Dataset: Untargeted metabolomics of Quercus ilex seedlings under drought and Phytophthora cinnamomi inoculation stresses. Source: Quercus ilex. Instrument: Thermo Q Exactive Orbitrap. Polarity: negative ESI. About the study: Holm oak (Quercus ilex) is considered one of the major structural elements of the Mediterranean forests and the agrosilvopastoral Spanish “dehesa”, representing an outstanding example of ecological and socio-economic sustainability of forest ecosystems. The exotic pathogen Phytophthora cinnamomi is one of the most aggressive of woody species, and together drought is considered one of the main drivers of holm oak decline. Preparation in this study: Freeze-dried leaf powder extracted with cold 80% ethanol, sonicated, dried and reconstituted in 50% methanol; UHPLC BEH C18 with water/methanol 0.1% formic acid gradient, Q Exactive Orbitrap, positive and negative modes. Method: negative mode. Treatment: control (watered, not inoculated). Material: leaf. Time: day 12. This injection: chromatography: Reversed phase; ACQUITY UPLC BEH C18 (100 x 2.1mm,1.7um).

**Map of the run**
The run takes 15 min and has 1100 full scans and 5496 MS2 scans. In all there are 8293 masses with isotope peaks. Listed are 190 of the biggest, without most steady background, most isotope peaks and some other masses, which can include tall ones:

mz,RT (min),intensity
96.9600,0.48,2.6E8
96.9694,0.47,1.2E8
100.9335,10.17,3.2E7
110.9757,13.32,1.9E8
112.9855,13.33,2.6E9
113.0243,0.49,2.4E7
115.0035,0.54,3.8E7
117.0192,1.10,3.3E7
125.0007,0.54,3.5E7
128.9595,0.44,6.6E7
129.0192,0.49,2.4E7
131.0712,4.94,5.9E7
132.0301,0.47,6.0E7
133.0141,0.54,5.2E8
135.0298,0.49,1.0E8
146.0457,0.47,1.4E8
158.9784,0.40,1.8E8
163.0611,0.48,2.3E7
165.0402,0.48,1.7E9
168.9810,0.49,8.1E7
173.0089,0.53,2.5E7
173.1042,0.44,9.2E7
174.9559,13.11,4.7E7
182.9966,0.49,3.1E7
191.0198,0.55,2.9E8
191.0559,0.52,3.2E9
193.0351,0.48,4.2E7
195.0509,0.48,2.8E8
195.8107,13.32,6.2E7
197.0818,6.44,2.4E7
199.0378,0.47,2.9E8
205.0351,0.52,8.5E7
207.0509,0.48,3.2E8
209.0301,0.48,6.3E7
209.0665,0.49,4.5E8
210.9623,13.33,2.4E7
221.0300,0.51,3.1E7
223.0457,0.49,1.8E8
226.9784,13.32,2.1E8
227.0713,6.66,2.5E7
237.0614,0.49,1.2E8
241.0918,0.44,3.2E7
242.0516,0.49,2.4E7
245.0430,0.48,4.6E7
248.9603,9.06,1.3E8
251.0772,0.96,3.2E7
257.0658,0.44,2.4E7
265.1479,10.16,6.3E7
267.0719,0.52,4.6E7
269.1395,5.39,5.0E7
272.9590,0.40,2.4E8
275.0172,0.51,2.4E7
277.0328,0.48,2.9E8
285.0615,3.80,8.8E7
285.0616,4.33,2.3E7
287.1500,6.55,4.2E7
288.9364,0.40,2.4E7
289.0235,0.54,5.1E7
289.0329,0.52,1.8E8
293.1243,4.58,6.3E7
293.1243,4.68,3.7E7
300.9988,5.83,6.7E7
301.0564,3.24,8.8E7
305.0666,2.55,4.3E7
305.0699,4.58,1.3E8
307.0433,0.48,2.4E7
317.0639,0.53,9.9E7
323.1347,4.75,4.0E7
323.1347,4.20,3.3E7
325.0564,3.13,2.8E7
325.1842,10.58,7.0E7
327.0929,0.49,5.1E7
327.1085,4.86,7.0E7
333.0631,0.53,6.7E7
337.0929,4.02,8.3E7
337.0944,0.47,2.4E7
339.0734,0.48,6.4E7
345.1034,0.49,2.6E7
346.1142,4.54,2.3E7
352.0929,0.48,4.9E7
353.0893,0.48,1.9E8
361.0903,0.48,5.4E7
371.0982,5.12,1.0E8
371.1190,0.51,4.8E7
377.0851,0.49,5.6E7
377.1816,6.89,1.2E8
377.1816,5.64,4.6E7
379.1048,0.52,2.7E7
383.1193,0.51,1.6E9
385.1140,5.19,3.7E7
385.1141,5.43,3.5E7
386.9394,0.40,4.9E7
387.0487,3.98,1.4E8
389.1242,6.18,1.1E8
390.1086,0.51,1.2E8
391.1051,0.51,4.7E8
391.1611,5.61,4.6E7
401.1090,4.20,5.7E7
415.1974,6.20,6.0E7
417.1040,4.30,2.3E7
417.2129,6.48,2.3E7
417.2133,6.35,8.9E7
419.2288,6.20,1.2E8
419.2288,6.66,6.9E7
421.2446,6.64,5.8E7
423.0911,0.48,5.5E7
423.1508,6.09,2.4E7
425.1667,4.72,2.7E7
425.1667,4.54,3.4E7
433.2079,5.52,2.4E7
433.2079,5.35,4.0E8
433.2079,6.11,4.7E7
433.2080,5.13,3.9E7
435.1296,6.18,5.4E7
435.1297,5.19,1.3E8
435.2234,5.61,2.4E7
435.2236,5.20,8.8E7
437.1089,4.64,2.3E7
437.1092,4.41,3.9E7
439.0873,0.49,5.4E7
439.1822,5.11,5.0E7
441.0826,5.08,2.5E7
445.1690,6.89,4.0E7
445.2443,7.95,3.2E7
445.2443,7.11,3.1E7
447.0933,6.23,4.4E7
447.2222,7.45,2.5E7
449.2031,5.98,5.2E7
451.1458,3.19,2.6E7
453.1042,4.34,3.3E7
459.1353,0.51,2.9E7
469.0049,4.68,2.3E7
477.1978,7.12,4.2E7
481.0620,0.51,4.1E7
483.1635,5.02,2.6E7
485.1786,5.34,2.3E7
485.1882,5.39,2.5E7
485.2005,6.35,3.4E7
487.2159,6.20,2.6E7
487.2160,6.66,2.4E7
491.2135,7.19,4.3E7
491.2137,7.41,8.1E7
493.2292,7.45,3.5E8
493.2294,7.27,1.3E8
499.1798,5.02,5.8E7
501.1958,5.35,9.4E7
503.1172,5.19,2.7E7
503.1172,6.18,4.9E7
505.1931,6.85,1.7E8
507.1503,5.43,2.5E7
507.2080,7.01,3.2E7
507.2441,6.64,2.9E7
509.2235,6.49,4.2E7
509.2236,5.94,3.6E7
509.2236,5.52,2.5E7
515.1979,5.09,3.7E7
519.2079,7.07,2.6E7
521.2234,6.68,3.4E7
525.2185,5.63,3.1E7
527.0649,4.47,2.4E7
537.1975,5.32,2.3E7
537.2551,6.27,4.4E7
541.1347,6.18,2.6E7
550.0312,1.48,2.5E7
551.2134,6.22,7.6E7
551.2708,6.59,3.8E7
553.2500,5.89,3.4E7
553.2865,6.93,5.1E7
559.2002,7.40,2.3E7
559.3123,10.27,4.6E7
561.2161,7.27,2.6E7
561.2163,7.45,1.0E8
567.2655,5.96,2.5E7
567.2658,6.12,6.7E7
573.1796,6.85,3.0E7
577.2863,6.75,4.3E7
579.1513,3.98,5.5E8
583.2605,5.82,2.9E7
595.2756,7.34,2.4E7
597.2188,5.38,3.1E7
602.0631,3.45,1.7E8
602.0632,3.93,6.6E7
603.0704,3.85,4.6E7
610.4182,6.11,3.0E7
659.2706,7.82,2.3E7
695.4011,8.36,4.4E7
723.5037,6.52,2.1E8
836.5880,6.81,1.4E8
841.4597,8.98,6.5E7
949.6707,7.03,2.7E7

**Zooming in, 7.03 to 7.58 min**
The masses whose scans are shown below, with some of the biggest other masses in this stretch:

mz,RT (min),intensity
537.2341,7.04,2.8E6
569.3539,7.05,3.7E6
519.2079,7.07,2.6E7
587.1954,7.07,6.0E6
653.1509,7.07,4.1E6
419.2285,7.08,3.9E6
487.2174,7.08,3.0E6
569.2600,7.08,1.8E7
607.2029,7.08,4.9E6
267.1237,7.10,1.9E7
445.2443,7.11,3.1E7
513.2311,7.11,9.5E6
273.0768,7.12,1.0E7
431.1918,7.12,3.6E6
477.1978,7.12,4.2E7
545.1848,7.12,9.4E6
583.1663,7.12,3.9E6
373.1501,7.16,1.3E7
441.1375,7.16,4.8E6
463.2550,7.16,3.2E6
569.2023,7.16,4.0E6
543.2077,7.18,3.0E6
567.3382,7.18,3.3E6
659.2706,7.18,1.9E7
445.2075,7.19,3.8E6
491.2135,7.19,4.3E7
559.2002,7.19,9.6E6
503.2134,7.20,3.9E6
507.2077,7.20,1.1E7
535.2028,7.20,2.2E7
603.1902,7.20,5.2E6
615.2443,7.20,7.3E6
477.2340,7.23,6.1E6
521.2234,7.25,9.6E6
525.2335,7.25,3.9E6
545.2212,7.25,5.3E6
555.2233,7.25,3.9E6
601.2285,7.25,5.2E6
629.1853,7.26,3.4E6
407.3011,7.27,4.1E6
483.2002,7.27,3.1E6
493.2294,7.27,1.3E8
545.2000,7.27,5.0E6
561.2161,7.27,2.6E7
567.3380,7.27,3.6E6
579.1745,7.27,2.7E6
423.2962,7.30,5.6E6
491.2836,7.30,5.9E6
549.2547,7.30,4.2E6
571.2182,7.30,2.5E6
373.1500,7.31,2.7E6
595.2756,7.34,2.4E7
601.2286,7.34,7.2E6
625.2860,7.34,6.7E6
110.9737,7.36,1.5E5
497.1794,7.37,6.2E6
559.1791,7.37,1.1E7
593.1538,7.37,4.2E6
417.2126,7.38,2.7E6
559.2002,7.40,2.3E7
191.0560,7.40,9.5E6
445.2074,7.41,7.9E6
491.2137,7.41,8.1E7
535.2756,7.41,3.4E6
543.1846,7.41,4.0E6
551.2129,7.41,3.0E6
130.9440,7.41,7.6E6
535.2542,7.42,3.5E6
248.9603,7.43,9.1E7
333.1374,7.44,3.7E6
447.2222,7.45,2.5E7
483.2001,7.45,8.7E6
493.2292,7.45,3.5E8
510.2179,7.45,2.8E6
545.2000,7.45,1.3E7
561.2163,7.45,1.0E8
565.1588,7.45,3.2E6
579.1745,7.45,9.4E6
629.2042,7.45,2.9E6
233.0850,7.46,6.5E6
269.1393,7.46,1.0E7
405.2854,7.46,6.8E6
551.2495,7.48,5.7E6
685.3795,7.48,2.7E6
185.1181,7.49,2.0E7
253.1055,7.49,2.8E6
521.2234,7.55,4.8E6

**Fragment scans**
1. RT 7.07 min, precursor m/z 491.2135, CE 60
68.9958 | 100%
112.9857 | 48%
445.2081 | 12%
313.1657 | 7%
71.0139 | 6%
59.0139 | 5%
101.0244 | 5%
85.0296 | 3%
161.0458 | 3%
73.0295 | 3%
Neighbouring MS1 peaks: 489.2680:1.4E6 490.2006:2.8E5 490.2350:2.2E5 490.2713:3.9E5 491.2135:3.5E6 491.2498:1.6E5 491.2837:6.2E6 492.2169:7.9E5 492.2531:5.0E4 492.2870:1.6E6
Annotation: Ion formula probably C22H35O12-. Some main peaks are unassigned, so the spectrum may be mixed. The spectrum may be mixed.

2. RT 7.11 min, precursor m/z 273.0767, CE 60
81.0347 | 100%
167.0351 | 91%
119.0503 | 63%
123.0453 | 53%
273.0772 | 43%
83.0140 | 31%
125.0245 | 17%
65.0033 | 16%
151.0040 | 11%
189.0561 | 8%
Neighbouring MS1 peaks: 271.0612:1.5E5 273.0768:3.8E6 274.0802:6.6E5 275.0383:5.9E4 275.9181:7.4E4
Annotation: Level 2: phloretin | C15H14O5 | [M-H]- | O=C(CCc1ccc(O)cc1)c1c(O)cc(O)cc1O.
Fragment ions:
m/z 65.0033 C4HO-
m/z 81.0347 C5H5O-
m/z 83.0140 C4H3O2-
m/z 119.0503 C8H7O-
m/z 123.0453 C7H7O2-
m/z 125.0245 C6H5O3-
m/z 167.0351 C8H7O4-
m/z 189.0561 C11H9O3- loss of C4H4O2
m/z 273.0772 C15H13O5- (precursor)

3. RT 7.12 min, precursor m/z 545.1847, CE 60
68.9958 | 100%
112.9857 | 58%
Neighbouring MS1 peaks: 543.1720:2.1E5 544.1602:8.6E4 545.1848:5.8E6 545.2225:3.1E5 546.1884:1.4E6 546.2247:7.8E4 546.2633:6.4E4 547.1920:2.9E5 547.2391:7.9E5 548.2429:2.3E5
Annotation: Ion formula C22H34NaO14-; adduct and structure open. Another ion of the same compound would help confirm this.
Fragment ions:
m/z 68.9958 CH2NaO2-
m/z 112.9857 C2H2NaO4-

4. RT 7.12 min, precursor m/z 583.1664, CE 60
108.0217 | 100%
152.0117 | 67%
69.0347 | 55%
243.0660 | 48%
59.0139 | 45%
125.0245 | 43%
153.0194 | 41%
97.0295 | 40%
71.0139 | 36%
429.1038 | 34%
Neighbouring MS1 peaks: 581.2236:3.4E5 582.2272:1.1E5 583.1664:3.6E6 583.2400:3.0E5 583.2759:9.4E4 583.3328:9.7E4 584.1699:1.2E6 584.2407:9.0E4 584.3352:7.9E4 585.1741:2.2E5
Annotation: Ion C26H31O15-, likely [M+HCOO]- of C25H30O13; structure open.
Possible structures for C25H30O13 [M+HCOO]- (probability):
O=C(OCc1ccccc1)c1cc(O)ccc1OC1OC(COC2OCC(O)C(O)C2O)C(O)C(O)C1O (in silico) (0.15)
other (0.85)
Fragment ions:
m/z 59.0139 C2H3O2-
m/z 69.0347 C4H5O-
m/z 71.0139 C3H3O2-
m/z 97.0295 C5H5O2-
m/z 108.0217 C6H4O2-•
m/z 125.0245 C6H5O3-
m/z 152.0117 C7H4O4-•
m/z 153.0194 C7H5O4-
m/z 243.0660 C14H11O4-
m/z 429.1038 C18H21O12-

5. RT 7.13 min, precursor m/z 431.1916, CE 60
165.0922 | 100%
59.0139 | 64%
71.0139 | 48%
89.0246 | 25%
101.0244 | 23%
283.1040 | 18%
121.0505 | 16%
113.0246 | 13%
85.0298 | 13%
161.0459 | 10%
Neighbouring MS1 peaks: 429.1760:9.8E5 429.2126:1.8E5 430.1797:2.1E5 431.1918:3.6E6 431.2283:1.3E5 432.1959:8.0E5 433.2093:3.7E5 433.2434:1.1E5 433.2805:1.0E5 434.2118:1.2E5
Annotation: Ion formula C20H31O10-; adduct and structure open.
Fragment ions:
m/z 59.0139 C2H3O2-
m/z 71.0139 C3H3O2-
m/z 85.0298 C4H5O2-
m/z 89.0246 C3H5O3-
m/z 101.0244 C4H5O3-
m/z 113.0246 C5H5O3-
m/z 121.0505 C4H9O4-
m/z 161.0459 C6H9O5-
m/z 165.0922 C10H13O2-
m/z 283.1040 C10H19O9-

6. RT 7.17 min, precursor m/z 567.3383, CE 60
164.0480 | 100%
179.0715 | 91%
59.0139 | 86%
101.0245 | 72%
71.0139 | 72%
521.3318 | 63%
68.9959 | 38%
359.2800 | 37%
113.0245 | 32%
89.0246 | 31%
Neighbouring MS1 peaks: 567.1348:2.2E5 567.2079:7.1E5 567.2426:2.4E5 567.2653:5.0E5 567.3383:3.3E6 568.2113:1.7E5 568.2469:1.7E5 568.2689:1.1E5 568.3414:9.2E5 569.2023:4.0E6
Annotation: Ion formula C27H51O12-; adduct and structure open.
Fragment ions:
m/z 59.0139 C2H3O2-
m/z 71.0139 C3H3O2-
m/z 89.0246 C3H5O3-
m/z 101.0245 C4H5O3-
m/z 113.0245 C5H5O3-
m/z 164.0480 C9H8O3-•
m/z 179.0715 C10H11O3-
m/z 359.2800 C20H39O5-

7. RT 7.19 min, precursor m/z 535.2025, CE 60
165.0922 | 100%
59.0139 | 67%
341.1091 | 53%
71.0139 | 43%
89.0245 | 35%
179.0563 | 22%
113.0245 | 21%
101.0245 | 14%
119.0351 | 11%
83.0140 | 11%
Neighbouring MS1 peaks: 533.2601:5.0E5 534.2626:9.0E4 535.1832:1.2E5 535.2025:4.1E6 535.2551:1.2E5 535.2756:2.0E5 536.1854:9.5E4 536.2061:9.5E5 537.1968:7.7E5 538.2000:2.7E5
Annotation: Ion formula C23H35O14-; adduct and structure open.
Fragment ions:
m/z 59.0139 C2H3O2-
m/z 71.0139 C3H3O2-
m/z 83.0140 C4H3O2-
m/z 89.0245 C3H5O3-
m/z 101.0245 C4H5O3-
m/z 113.0245 C5H5O3-
m/z 119.0351 C4H7O4-
m/z 165.0922 C10H13O2-
m/z 179.0563 C6H11O6-
m/z 341.1091 C12H21O11-

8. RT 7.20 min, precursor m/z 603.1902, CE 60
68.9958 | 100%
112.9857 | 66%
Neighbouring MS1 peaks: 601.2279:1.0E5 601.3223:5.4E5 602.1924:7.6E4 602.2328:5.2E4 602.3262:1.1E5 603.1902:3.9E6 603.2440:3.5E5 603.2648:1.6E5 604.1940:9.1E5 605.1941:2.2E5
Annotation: Ion formula probably C24H36NaO16-. Another ion of the same compound would help confirm this.
Fragment ions:
m/z 68.9958 CH2NaO2-
m/z 112.9857 C2H2NaO4-

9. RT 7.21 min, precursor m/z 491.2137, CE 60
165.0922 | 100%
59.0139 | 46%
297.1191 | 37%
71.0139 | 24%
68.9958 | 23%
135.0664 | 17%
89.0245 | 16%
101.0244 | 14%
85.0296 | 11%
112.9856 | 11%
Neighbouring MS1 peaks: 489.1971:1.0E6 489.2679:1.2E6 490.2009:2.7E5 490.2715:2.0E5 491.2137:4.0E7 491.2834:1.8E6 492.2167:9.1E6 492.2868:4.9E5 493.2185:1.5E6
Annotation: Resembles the [M+HCOO]- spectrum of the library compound (CC(CCc1ccc(O)cc1)OC1OC(COC2OCC(O)(CO)C2O)C(O)C(O)C1O, m/z 505.1927); the precursor differs by +H2 -O. 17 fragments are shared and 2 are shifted. That gives C21H34O10 ([M+HCOO]-). The link is tentative.
Fragment ions:
m/z 59.0139 C2H3O2-
m/z 71.0139 C3H3O2-
m/z 85.0296 C4H5O2-
m/z 89.0245 C3H5O3-
m/z 101.0244 C4H5O3-
m/z 165.0922 C10H13O2-

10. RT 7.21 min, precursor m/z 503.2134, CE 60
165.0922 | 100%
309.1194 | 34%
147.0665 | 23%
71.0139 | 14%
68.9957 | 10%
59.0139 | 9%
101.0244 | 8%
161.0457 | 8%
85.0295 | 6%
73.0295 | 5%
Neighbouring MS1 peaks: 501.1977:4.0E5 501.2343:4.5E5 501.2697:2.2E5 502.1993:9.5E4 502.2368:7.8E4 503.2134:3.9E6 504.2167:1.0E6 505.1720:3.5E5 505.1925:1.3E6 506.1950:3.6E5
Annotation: Ion formula C23H35O12-; adduct and structure open.
Fragment ions:
m/z 59.0139 C2H3O2-
m/z 71.0139 C3H3O2-
m/z 73.0295 C3H5O2-
m/z 85.0295 C4H5O2-
m/z 101.0244 C4H5O3-
m/z 147.0665 C6H11O4-
m/z 161.0457 C6H9O5-
m/z 165.0922 C10H13O2-
m/z 309.1194 C12H21O9-

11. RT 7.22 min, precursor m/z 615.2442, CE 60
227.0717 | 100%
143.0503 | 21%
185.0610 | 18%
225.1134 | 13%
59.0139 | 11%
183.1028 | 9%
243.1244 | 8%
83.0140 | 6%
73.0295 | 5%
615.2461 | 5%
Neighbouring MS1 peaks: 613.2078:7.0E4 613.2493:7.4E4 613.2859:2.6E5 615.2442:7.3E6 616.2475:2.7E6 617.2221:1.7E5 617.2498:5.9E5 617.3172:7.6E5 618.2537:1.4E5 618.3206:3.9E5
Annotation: Ion formula probably C32H39O12-.
Fragment ions:
m/z 59.0139 C2H3O2-
m/z 73.0295 C3H5O2-
m/z 83.0140 C4H3O2-
m/z 143.0503 C10H7O-
m/z 183.1028 C10H15O3-
m/z 185.0610 C12H9O2-
m/z 225.1134 C12H17O4-
m/z 227.0717 C14H11O3-
m/z 243.1244 C12H19O5-
m/z 615.2461 C32H39O12- (precursor)

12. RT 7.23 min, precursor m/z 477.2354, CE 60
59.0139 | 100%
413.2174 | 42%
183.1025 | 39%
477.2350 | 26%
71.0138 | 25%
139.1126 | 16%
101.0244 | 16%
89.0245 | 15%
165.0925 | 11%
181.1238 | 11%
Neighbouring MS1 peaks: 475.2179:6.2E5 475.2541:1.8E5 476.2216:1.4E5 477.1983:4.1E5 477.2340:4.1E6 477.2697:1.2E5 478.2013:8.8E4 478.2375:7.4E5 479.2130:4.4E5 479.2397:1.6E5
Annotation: Ion formula C22H37O11-; adduct and structure open.
Fragment ions:
m/z 59.0139 C2H3O2-
m/z 71.0138 C3H3O2-
m/z 89.0245 C3H5O3-
m/z 101.0244 C4H5O3-
m/z 139.1126 C9H15O-
m/z 165.0925 C10H13O2-
m/z 181.1238 C11H17O2-
m/z 183.1025 C10H15O3-
m/z 413.2174 C21H33O8- loss of CH2O2 + H2O
m/z 477.2350 C22H37O11- (precursor)

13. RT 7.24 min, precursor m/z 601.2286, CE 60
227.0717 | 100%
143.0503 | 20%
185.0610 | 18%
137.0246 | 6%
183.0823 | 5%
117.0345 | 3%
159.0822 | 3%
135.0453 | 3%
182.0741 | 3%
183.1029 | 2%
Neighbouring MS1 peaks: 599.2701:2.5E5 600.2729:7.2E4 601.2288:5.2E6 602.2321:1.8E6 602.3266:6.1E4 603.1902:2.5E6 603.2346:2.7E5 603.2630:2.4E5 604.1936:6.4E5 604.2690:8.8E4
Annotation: Ion formula C31H37O12-; adduct and structure open. Likely class: Stilbenes.
Fragment ions:
m/z 137.0246 C7H5O3-
m/z 143.0503 C10H7O-
m/z 183.0823 C13H11O-
m/z 185.0610 C12H9O2-
m/z 227.0717 C14H11O3-

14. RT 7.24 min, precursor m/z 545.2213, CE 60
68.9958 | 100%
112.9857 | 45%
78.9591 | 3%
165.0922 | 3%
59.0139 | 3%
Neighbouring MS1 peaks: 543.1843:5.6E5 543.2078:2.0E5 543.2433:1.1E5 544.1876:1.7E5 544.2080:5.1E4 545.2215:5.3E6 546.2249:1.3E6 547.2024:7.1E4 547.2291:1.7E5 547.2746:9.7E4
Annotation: Ion formula C23H38NaO13-; adduct and structure open. Another ion of the same compound would help confirm this.
Fragment ions:
m/z 68.9958 CH2NaO2-
m/z 112.9857 C2H2NaO4-

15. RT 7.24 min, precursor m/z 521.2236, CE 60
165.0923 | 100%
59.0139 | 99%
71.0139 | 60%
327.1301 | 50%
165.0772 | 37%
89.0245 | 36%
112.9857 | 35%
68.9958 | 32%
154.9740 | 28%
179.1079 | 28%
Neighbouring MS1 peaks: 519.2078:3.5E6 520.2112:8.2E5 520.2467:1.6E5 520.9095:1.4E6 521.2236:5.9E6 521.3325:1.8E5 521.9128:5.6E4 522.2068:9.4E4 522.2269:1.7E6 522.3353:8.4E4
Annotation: Ion formula C23H37O13-; adduct and structure open.
Fragment ions:
m/z 59.0139 C2H3O2-
m/z 71.0139 C3H3O2-
m/z 89.0245 C3H5O3-
m/z 165.0772 C6H13O5-
m/z 165.0923 C10H13O2-
m/z 179.1079 C11H15O2-
m/z 327.1301 C12H23O10-

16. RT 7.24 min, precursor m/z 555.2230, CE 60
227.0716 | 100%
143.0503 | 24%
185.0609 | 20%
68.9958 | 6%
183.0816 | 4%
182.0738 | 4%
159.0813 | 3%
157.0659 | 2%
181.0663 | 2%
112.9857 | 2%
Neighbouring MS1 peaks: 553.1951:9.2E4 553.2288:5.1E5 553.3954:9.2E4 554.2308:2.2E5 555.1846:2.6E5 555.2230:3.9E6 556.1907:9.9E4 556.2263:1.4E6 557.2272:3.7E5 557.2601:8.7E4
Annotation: Ion formula probably C30H35O10-.
Fragment ions:
m/z 143.0503 C10H7O-
m/z 183.0816 C13H11O-
m/z 185.0609 C12H9O2-
m/z 227.0716 C14H11O3-

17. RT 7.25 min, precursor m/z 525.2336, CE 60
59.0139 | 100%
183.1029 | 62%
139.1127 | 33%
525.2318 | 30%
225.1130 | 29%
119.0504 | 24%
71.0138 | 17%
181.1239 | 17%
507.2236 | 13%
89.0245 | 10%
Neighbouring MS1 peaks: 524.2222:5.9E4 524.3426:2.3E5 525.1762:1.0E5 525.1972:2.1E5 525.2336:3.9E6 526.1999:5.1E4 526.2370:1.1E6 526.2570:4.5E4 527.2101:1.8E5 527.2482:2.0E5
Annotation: Ion C26H37O11-, likely [M-H]- of C26H38O11; structure open.
Fragment ions:
m/z 59.0139 C2H3O2-
m/z 71.0138 C3H3O2-
m/z 89.0245 C3H5O3-
m/z 119.0504 C8H7O-
m/z 139.1127 C9H15O-
m/z 181.1239 C11H17O2-
m/z 183.1029 C10H15O3-
m/z 225.1130 C12H17O4-
m/z 507.2236 C26H35O10- loss of H2O
m/z 525.2318 C26H37O11- (precursor)

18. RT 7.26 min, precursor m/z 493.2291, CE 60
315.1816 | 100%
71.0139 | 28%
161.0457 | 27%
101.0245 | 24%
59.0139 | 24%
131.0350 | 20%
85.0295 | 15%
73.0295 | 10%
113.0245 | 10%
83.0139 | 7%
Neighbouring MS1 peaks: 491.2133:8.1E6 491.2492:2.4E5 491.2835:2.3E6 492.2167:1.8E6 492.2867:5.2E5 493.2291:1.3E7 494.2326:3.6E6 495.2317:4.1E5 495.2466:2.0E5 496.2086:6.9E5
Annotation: Ion formula C22H37O12-; adduct and structure open.
Fragment ions:
m/z 59.0139 C2H3O2-
m/z 71.0139 C3H3O2-
m/z 73.0295 C3H5O2-
m/z 83.0139 C4H3O2-
m/z 85.0295 C4H5O2-
m/z 101.0245 C4H5O3-
m/z 113.0245 C5H5O3-
m/z 131.0350 C5H7O4-
m/z 161.0457 C6H9O5-
m/z 315.1816 C16H27O6-

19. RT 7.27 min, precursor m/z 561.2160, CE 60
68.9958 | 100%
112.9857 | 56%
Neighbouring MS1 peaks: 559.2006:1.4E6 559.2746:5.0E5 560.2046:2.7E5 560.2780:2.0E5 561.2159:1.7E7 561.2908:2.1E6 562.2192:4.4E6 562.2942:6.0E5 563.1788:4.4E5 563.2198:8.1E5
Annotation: Elutes with scan 18, and together they fit one molecule, C21H36O10, as [M+HCOO]- there and [M+HCOO+HCOONa]- here. The ion is then C23H38NaO14-.
Fragment ions:
m/z 68.9958 CH2NaO2-
m/z 112.9857 C2H2NaO4-

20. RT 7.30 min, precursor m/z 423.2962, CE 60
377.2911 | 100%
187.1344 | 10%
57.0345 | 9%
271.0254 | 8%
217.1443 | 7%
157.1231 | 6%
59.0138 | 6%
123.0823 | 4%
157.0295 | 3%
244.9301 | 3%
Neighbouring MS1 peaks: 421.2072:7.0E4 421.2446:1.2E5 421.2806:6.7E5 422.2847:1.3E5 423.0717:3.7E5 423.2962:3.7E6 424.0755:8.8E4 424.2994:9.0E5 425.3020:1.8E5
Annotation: Ion formula C21H43O8-; adduct and structure open.
Fragment ions:
m/z 57.0345 C3H5O-
m/z 59.0138 C2H3O2-
m/z 157.1231 C9H17O2-
m/z 187.1344 C10H19O3-
m/z 217.1443 C11H21O4-
m/z 377.2911 C20H41O6- loss of CH2O2

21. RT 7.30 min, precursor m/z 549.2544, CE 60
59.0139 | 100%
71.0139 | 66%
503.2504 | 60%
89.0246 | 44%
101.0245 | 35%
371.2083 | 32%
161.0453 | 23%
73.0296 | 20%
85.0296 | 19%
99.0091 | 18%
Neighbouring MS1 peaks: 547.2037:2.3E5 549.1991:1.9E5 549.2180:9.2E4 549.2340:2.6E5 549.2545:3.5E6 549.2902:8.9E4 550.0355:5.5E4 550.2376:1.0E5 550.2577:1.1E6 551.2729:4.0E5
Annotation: Level 3: related to the [M+HCOO]- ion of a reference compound, CC1(C)C2CC=C(COC3OC(COC4OCC(O)(CO)C4O)C(O)C(O)C3O)C1C2, with +C3H6O (+58.0419 Da). 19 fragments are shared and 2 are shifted. So [M+HCOO]- of C24H40O11. Treat the relationship as a lead only.
Fragment ions:
m/z 59.0139 C2H3O2-
m/z 71.0139 C3H3O2-
m/z 73.0296 C3H5O2-
m/z 85.0296 C4H5O2-
m/z 89.0246 C3H5O3-
m/z 99.0091 C4H3O3-
m/z 101.0245 C4H5O3-
m/z 161.0453 C6H9O5-
m/z 371.2083 C19H31O7-
m/z 503.2504 C24H39O11- loss of CH2O2

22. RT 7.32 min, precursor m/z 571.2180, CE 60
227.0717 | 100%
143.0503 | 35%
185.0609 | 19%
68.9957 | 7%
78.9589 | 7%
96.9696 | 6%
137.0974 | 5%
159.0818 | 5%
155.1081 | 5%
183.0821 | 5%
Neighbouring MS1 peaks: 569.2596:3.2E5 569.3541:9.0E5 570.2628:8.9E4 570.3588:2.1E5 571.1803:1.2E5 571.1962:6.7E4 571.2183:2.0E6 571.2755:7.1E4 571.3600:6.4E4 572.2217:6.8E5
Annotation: Ion formula probably C30H35O11-.
Fragment ions:
m/z 137.0974 C9H13O-
m/z 143.0503 C10H7O-
m/z 155.1081 C9H15O2-
m/z 159.0818 C11H11O-
m/z 183.0821 C13H11O-
m/z 185.0609 C12H9O2-
m/z 227.0717 C14H11O3-

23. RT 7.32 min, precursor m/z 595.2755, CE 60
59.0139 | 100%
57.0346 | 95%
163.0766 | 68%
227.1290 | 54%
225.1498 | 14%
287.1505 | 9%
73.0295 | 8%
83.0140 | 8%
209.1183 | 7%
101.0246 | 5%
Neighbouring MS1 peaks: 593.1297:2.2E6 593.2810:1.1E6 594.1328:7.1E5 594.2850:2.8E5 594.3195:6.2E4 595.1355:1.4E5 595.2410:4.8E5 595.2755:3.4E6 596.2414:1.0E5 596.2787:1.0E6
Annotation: Ion C30H43O12-, likely [M-H]- of C30H44O12; structure open.
Fragment ions:
m/z 57.0346 C3H5O-
m/z 59.0139 C2H3O2-
m/z 73.0295 C3H5O2-
m/z 83.0140 C4H3O2-
m/z 101.0246 C4H5O3-
m/z 163.0766 C10H11O2-
m/z 209.1183 C12H17O3-
m/z 225.1498 C13H21O3-
m/z 227.1290 C12H19O4-
m/z 287.1505 C14H23O6-

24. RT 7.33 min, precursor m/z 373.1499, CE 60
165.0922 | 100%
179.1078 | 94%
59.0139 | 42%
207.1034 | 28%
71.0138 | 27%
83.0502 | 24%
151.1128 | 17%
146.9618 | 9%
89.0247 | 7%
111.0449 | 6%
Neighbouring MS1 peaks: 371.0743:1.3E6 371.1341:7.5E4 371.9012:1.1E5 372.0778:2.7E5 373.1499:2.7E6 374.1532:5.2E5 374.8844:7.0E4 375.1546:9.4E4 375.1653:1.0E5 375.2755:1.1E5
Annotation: Ion formula C17H25O9-; adduct and structure open.
Fragment ions:
m/z 59.0139 C2H3O2-
m/z 71.0138 C3H3O2-
m/z 83.0502 C5H7O-
m/z 89.0247 C3H5O3-
m/z 111.0449 C6H7O2-
m/z 151.1128 C10H15O-
m/z 165.0922 C10H13O2-
m/z 179.1078 C11H15O2-
m/z 207.1034 C12H15O3-

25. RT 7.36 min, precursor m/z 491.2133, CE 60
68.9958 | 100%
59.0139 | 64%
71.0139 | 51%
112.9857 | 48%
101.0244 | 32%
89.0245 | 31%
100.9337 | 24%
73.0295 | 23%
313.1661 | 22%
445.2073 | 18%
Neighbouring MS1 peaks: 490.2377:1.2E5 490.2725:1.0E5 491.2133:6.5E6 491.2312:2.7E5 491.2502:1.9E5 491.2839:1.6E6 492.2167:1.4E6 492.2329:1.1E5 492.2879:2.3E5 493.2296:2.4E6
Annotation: Ion formula C22H35O12-; adduct and structure open.
Fragment ions:
m/z 59.0139 C2H3O2-
m/z 71.0139 C3H3O2-
m/z 73.0295 C3H5O2-
m/z 89.0245 C3H5O3-
m/z 101.0244 C4H5O3-
m/z 313.1661 C16H25O6-
m/z 445.2073 C21H33O10- loss of CH2O2

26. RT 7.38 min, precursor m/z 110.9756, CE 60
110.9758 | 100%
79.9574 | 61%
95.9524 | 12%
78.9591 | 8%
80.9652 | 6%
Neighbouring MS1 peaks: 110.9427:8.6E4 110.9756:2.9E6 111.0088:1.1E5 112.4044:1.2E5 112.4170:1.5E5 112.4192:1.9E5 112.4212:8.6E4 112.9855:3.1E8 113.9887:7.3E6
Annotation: [M-H]- of CH4O4S, probably Methyl bisulfate, COS(=O)(=O)O. Likely class: Organic sulfuric acids and derivatives.
Possible structures for CH4O4S [M-H]- (probability):
Methyl bisulfate, COS(=O)(=O)O (0.81)
other (0.19)
Fragment ions:
m/z 80.9652 HO3S- loss of CH2O
m/z 110.9758 CH3O4S- (precursor)

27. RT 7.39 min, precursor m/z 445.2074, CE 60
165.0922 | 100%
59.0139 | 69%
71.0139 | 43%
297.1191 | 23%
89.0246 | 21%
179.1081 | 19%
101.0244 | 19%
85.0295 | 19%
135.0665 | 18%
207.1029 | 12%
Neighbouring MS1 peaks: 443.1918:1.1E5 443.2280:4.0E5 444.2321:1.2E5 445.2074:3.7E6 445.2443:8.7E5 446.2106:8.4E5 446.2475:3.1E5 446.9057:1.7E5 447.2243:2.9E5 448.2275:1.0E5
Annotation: Appears at about the same time as scan 25, and the two masses fit one molecule, C21H34O10, as [M+HCOO]- there and [M-H]- here. The ion is then C21H33O10-.
Fragment ions:
m/z 59.0139 C2H3O2-
m/z 71.0139 C3H3O2-
m/z 85.0295 C4H5O2-
m/z 89.0246 C3H5O3-
m/z 101.0244 C4H5O3-
m/z 165.0922 C10H13O2-

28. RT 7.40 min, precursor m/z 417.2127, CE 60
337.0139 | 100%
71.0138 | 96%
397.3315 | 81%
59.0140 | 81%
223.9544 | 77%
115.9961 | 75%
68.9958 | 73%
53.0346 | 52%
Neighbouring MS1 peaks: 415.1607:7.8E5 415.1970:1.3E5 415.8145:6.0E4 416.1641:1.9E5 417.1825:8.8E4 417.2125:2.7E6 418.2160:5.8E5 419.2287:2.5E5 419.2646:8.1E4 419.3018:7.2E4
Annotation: Ion formula probably C20H33O9-. Another ion of the same compound would help confirm this. Some main peaks are unassigned, so the spectrum may be mixed.

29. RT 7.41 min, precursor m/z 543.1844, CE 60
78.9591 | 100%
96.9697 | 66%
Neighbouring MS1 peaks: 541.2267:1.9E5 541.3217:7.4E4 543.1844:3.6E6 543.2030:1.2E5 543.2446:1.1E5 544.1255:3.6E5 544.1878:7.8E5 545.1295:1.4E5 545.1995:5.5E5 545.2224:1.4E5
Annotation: Ion formula probably C21H36O14P-.
Fragment ions:
m/z 78.9591 O3P-
m/z 96.9697 H2O4P-

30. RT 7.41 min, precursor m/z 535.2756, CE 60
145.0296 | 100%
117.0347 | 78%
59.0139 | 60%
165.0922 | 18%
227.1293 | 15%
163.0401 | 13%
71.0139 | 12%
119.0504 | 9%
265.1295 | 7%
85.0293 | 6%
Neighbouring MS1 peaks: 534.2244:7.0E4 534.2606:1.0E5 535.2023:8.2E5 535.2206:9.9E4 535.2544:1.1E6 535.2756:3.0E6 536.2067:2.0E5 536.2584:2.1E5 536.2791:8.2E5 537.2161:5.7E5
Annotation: Ion formula probably C25H43O12-.
Fragment ions:
m/z 59.0139 C2H3O2-
m/z 71.0139 C3H3O2-
m/z 85.0293 C4H5O2-
m/z 117.0347 C8H5O-
m/z 119.0504 C8H7O-
m/z 145.0296 C9H5O2-
m/z 163.0401 C9H7O3-
m/z 165.0922 C10H13O2-
m/z 227.1293 C12H19O4-
m/z 265.1295 C11H21O7-

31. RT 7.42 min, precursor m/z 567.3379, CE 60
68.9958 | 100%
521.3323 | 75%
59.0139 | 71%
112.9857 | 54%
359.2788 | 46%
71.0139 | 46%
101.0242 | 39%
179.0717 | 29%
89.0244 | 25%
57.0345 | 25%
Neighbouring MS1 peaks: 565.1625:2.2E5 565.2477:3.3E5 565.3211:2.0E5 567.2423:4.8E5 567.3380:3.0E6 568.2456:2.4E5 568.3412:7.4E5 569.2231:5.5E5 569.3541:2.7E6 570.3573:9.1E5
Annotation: Ion formula C27H51O12-; adduct and structure open.
Fragment ions:
m/z 57.0345 C3H5O-
m/z 59.0139 C2H3O2-
m/z 71.0139 C3H3O2-
m/z 89.0244 C3H5O3-
m/z 101.0242 C4H5O3-
m/z 179.0717 C10H11O3-
m/z 521.3323 C26H49O10- loss of CH2O2

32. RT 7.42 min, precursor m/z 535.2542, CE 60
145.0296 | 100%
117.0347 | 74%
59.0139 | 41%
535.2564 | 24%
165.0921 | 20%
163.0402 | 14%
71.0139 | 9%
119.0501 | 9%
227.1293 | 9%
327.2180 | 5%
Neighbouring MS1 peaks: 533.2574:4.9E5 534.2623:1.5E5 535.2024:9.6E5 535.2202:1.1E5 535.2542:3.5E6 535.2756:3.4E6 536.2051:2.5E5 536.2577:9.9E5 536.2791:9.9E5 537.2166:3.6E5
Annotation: Ion formula probably C28H39O10-. The spectrum may be mixed.
Fragment ions:
m/z 59.0139 C2H3O2-
m/z 71.0139 C3H3O2-
m/z 117.0347 C8H5O-
m/z 119.0501 C8H7O-
m/z 145.0296 C9H5O2-
m/z 163.0402 C9H7O3-
m/z 165.0921 C10H13O2-
m/z 227.1293 C12H19O4-
m/z 327.2180 C18H31O5-
m/z 535.2564 C28H39O10- (precursor)

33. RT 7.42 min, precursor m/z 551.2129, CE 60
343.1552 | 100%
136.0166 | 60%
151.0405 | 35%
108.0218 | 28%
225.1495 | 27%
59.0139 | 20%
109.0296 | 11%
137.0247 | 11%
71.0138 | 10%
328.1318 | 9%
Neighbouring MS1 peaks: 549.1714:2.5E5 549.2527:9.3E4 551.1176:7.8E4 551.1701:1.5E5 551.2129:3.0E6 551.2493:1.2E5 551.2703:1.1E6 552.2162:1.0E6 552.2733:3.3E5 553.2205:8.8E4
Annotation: Ion formula C27H35O12-; adduct and structure open.
Fragment ions:
m/z 59.0139 C2H3O2-
m/z 71.0138 C3H3O2-
m/z 108.0218 C6H4O2-•
m/z 109.0296 C6H5O2-
m/z 136.0166 C7H4O3-•
m/z 137.0247 C7H5O3-
m/z 151.0405 C8H7O3-
m/z 225.1495 C13H21O3-
m/z 343.1552 C20H23O5-

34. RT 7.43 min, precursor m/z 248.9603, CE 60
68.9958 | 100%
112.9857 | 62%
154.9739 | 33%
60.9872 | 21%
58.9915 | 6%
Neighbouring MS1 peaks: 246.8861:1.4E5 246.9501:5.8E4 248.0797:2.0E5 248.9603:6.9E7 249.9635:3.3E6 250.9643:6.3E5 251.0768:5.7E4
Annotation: Ion formula C4F6NaO4-; adduct and structure open. Another ion of the same compound would help confirm this.
Fragment ions:
m/z 68.9958 CF3-
m/z 112.9857 C2F3O2-
m/z 154.9739 C2F4NaO2- loss of C2F2O2

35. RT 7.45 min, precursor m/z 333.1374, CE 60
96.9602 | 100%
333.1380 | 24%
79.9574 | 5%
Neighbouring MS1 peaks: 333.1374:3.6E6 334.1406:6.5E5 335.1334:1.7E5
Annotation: Ion formula probably C15H25O6S-.
Fragment ions:
m/z 96.9602 HO4S-
m/z 333.1380 C15H25O6S- (precursor)

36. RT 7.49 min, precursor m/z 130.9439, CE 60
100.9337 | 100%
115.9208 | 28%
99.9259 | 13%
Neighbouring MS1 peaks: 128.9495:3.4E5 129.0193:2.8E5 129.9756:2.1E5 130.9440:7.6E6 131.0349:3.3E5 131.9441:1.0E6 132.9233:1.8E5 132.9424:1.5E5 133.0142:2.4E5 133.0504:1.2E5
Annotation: Likely inorganic or metal-containing ion.

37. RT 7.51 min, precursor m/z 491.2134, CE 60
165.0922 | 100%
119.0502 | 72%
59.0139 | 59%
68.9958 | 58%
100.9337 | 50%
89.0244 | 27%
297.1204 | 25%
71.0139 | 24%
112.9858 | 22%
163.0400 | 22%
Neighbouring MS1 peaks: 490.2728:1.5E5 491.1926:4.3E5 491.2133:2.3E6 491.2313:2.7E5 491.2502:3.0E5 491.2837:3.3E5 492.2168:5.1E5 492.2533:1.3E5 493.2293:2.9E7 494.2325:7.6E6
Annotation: Ion formula C22H35O12-; adduct and structure open.
Fragment ions:
m/z 59.0139 C2H3O2-
m/z 71.0139 C3H3O2-
m/z 89.0244 C3H5O3-
m/z 119.0502 C8H7O-
m/z 163.0400 C9H7O3-
m/z 165.0922 C10H13O2-

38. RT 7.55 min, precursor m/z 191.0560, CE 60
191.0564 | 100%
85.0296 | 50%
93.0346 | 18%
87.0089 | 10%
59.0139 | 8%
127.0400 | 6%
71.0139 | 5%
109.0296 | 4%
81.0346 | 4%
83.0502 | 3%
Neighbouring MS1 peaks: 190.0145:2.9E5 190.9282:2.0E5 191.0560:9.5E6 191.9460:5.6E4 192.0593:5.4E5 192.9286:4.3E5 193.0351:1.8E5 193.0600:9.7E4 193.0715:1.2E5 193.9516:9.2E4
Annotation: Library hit: Quinic acid; C7H12O6; [M-H]-; O=C(O)C1(O)CC(O)C(O)C(O)C1. Isomers are not excluded.
Fragment ions:
m/z 59.0139 C2H3O2- acetate or sugar cross-ring ion
m/z 71.0139 C3H3O2-
m/z 81.0346 C5H5O-
m/z 83.0502 C5H7O-
m/z 85.0296 C4H5O2-
m/z 87.0089 C3H3O3-
m/z 93.0346 C6H5O-
m/z 109.0296 C6H5O2-
m/z 127.0400 C6H7O3- loss of CH2O2 + H2O
m/z 191.0564 C7H11O6- (precursor)

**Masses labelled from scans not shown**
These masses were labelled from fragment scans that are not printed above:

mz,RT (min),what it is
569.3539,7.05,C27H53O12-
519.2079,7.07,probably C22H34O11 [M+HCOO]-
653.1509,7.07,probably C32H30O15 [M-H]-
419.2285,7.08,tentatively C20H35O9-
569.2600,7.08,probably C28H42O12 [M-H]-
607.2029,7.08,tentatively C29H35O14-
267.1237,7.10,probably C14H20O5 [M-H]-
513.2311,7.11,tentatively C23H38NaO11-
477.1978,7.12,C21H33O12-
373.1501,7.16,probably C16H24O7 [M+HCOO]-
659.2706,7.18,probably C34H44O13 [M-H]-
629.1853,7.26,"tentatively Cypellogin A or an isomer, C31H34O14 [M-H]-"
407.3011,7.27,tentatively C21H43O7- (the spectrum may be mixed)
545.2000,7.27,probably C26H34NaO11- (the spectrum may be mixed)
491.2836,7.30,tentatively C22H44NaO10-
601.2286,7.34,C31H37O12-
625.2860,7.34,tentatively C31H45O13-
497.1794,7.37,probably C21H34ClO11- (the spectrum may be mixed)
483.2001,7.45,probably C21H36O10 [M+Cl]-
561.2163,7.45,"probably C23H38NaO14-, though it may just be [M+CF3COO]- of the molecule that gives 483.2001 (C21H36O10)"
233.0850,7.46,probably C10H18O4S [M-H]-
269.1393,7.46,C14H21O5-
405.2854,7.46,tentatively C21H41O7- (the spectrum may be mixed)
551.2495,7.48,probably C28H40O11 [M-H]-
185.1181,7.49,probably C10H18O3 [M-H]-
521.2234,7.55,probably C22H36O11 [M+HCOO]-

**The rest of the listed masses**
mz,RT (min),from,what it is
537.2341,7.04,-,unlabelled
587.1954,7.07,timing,probably [M+HCOO+HCOONa]- of the molecule that gives 519.2079 (C22H34O11)
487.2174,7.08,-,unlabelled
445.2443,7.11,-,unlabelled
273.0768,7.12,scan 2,"putatively phloretin, C15H14O5 [M-H]-"
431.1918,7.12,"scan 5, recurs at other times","C20H31O10- (perhaps background, or a peak's tail)"
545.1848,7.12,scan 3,probably C22H34NaO14-
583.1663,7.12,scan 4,probably C25H30O13 [M+HCOO]-
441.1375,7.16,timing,probably [M+HCOO+HCOONa]- of the molecule that gives 373.1501 (C16H24O7)
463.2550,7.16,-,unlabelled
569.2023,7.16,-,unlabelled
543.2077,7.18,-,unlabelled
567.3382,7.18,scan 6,C27H51O12-
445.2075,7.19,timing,probably [M-H]- of the molecule that gives 491.2135 (C21H34O10)
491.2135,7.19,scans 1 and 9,probably C21H34O10 [M+HCOO]-
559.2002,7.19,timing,probably [M+HCOO+HCOONa]- of the molecule that gives 491.2135 (C21H34O10)
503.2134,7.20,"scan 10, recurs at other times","C23H35O12- (perhaps background, or a peak's tail)"
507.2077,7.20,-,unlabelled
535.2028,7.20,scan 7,C23H35O14-
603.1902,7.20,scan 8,tentatively C24H36NaO16-
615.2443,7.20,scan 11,tentatively C32H39O12-
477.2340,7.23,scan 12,C22H37O11-
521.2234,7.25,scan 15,C23H37O13-
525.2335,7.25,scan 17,probably C26H38O11 [M-H]-
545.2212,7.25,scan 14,probably C23H38NaO13-
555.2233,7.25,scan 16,tentatively C30H35O10-
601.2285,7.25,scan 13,C31H37O12-
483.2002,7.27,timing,probably [M+Cl]- of the molecule that gives 493.2294 (C21H36O10)
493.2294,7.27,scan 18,"C22H37O12-, which with 483.2002 and 561.2161 fits [M+HCOO]- of C21H36O10"
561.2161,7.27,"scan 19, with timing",probably [M+HCOO+HCOONa]- of the molecule that gives 493.2294 (C21H36O10)
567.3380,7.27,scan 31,C27H51O12-
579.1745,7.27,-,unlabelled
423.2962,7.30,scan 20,C21H43O8-
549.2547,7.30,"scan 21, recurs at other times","probably C24H40O11 [M+HCOO]- (perhaps background, or a peak's tail)"
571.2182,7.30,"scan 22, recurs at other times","tentatively C30H35O11- (perhaps background, or a peak's tail)"
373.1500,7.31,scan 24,C17H25O9-
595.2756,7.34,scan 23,probably C30H44O12 [M-H]-
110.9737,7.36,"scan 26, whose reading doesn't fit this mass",unlabelled
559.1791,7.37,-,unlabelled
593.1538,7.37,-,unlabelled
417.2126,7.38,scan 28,tentatively C20H33O9- (the spectrum may be mixed)
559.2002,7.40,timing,probably [M+HCOO+HCOONa]- of the molecule that gives 491.2137 (C21H34O10)
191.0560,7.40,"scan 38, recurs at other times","putatively Quinic acid, C7H12O6 [M-H]- (perhaps background, or a peak's tail)"
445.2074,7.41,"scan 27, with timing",probably [M-H]- of the molecule that gives 491.2137 (C21H34O10)
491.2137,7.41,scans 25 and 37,"C22H35O12-, which with 445.2074 and 559.2002 fits [M+HCOO]- of C21H34O10"
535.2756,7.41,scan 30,tentatively C25H43O12-
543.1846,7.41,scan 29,tentatively C21H36O14P-
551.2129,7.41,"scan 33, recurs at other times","C27H35O12- (perhaps background, or a peak's tail)"
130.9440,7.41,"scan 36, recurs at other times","probably an inorganic or metal-containing ion (perhaps background, or a peak's tail)"
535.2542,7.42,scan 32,tentatively C28H39O10- (the spectrum may be mixed)
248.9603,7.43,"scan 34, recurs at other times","probably C4F6NaO4- (perhaps background, or a peak's tail)"
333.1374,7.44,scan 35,tentatively C15H25O6S-
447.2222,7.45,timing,probably [M-H]- of the molecule that gives 483.2001 (C21H36O10)
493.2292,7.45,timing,probably [M+HCOO]- of the molecule that gives 483.2001 (C21H36O10)
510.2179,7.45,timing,probably [M+NO3]- of the molecule that gives 483.2001 (C21H36O10)
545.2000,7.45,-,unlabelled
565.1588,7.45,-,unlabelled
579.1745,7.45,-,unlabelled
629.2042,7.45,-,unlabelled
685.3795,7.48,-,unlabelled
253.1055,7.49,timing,probably [M-H+HCOONa]- of the molecule that gives 185.1181 (C10H18O3)

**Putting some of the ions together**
- At 7.07 min, 2 masses probably come from one molecule, C22H34O11: 519.2079 [M+HCOO]- and 587.1954 [M+HCOO+HCOONa]-.
- At 7.16 min, 2 masses probably come from one molecule, C16H24O7: 373.1501 [M+HCOO]- and 441.1375 [M+HCOO+HCOONa]-.
- At 7.19 min, 3 masses probably come from one molecule, C21H34O10: 491.2135 [M+HCOO]-, 445.2075 [M-H]- and 559.2002 [M+HCOO+HCOONa]-.
- At 7.27 min, 3 masses probably come from one molecule, C21H36O10: 493.2294 [M+HCOO]-, 483.2002 [M+Cl]- and 561.2161 [M+HCOO+HCOONa]-.
- At 7.41 min, 3 masses probably come from one molecule, C21H34O10: 491.2137 [M+HCOO]-, 445.2074 [M-H]- and 559.2002 [M+HCOO+HCOONa]-.
- At 7.45 min, 4 masses probably come from one molecule, C21H36O10: 483.2001 [M+Cl]-, 447.2222 [M-H]-, 493.2292 [M+HCOO]- and 510.2179 [M+NO3]-.
- At 7.49 min, 2 masses probably come from one molecule, C10H18O3: 185.1181 [M-H]- and 253.1055 [M-H+HCOONa]-.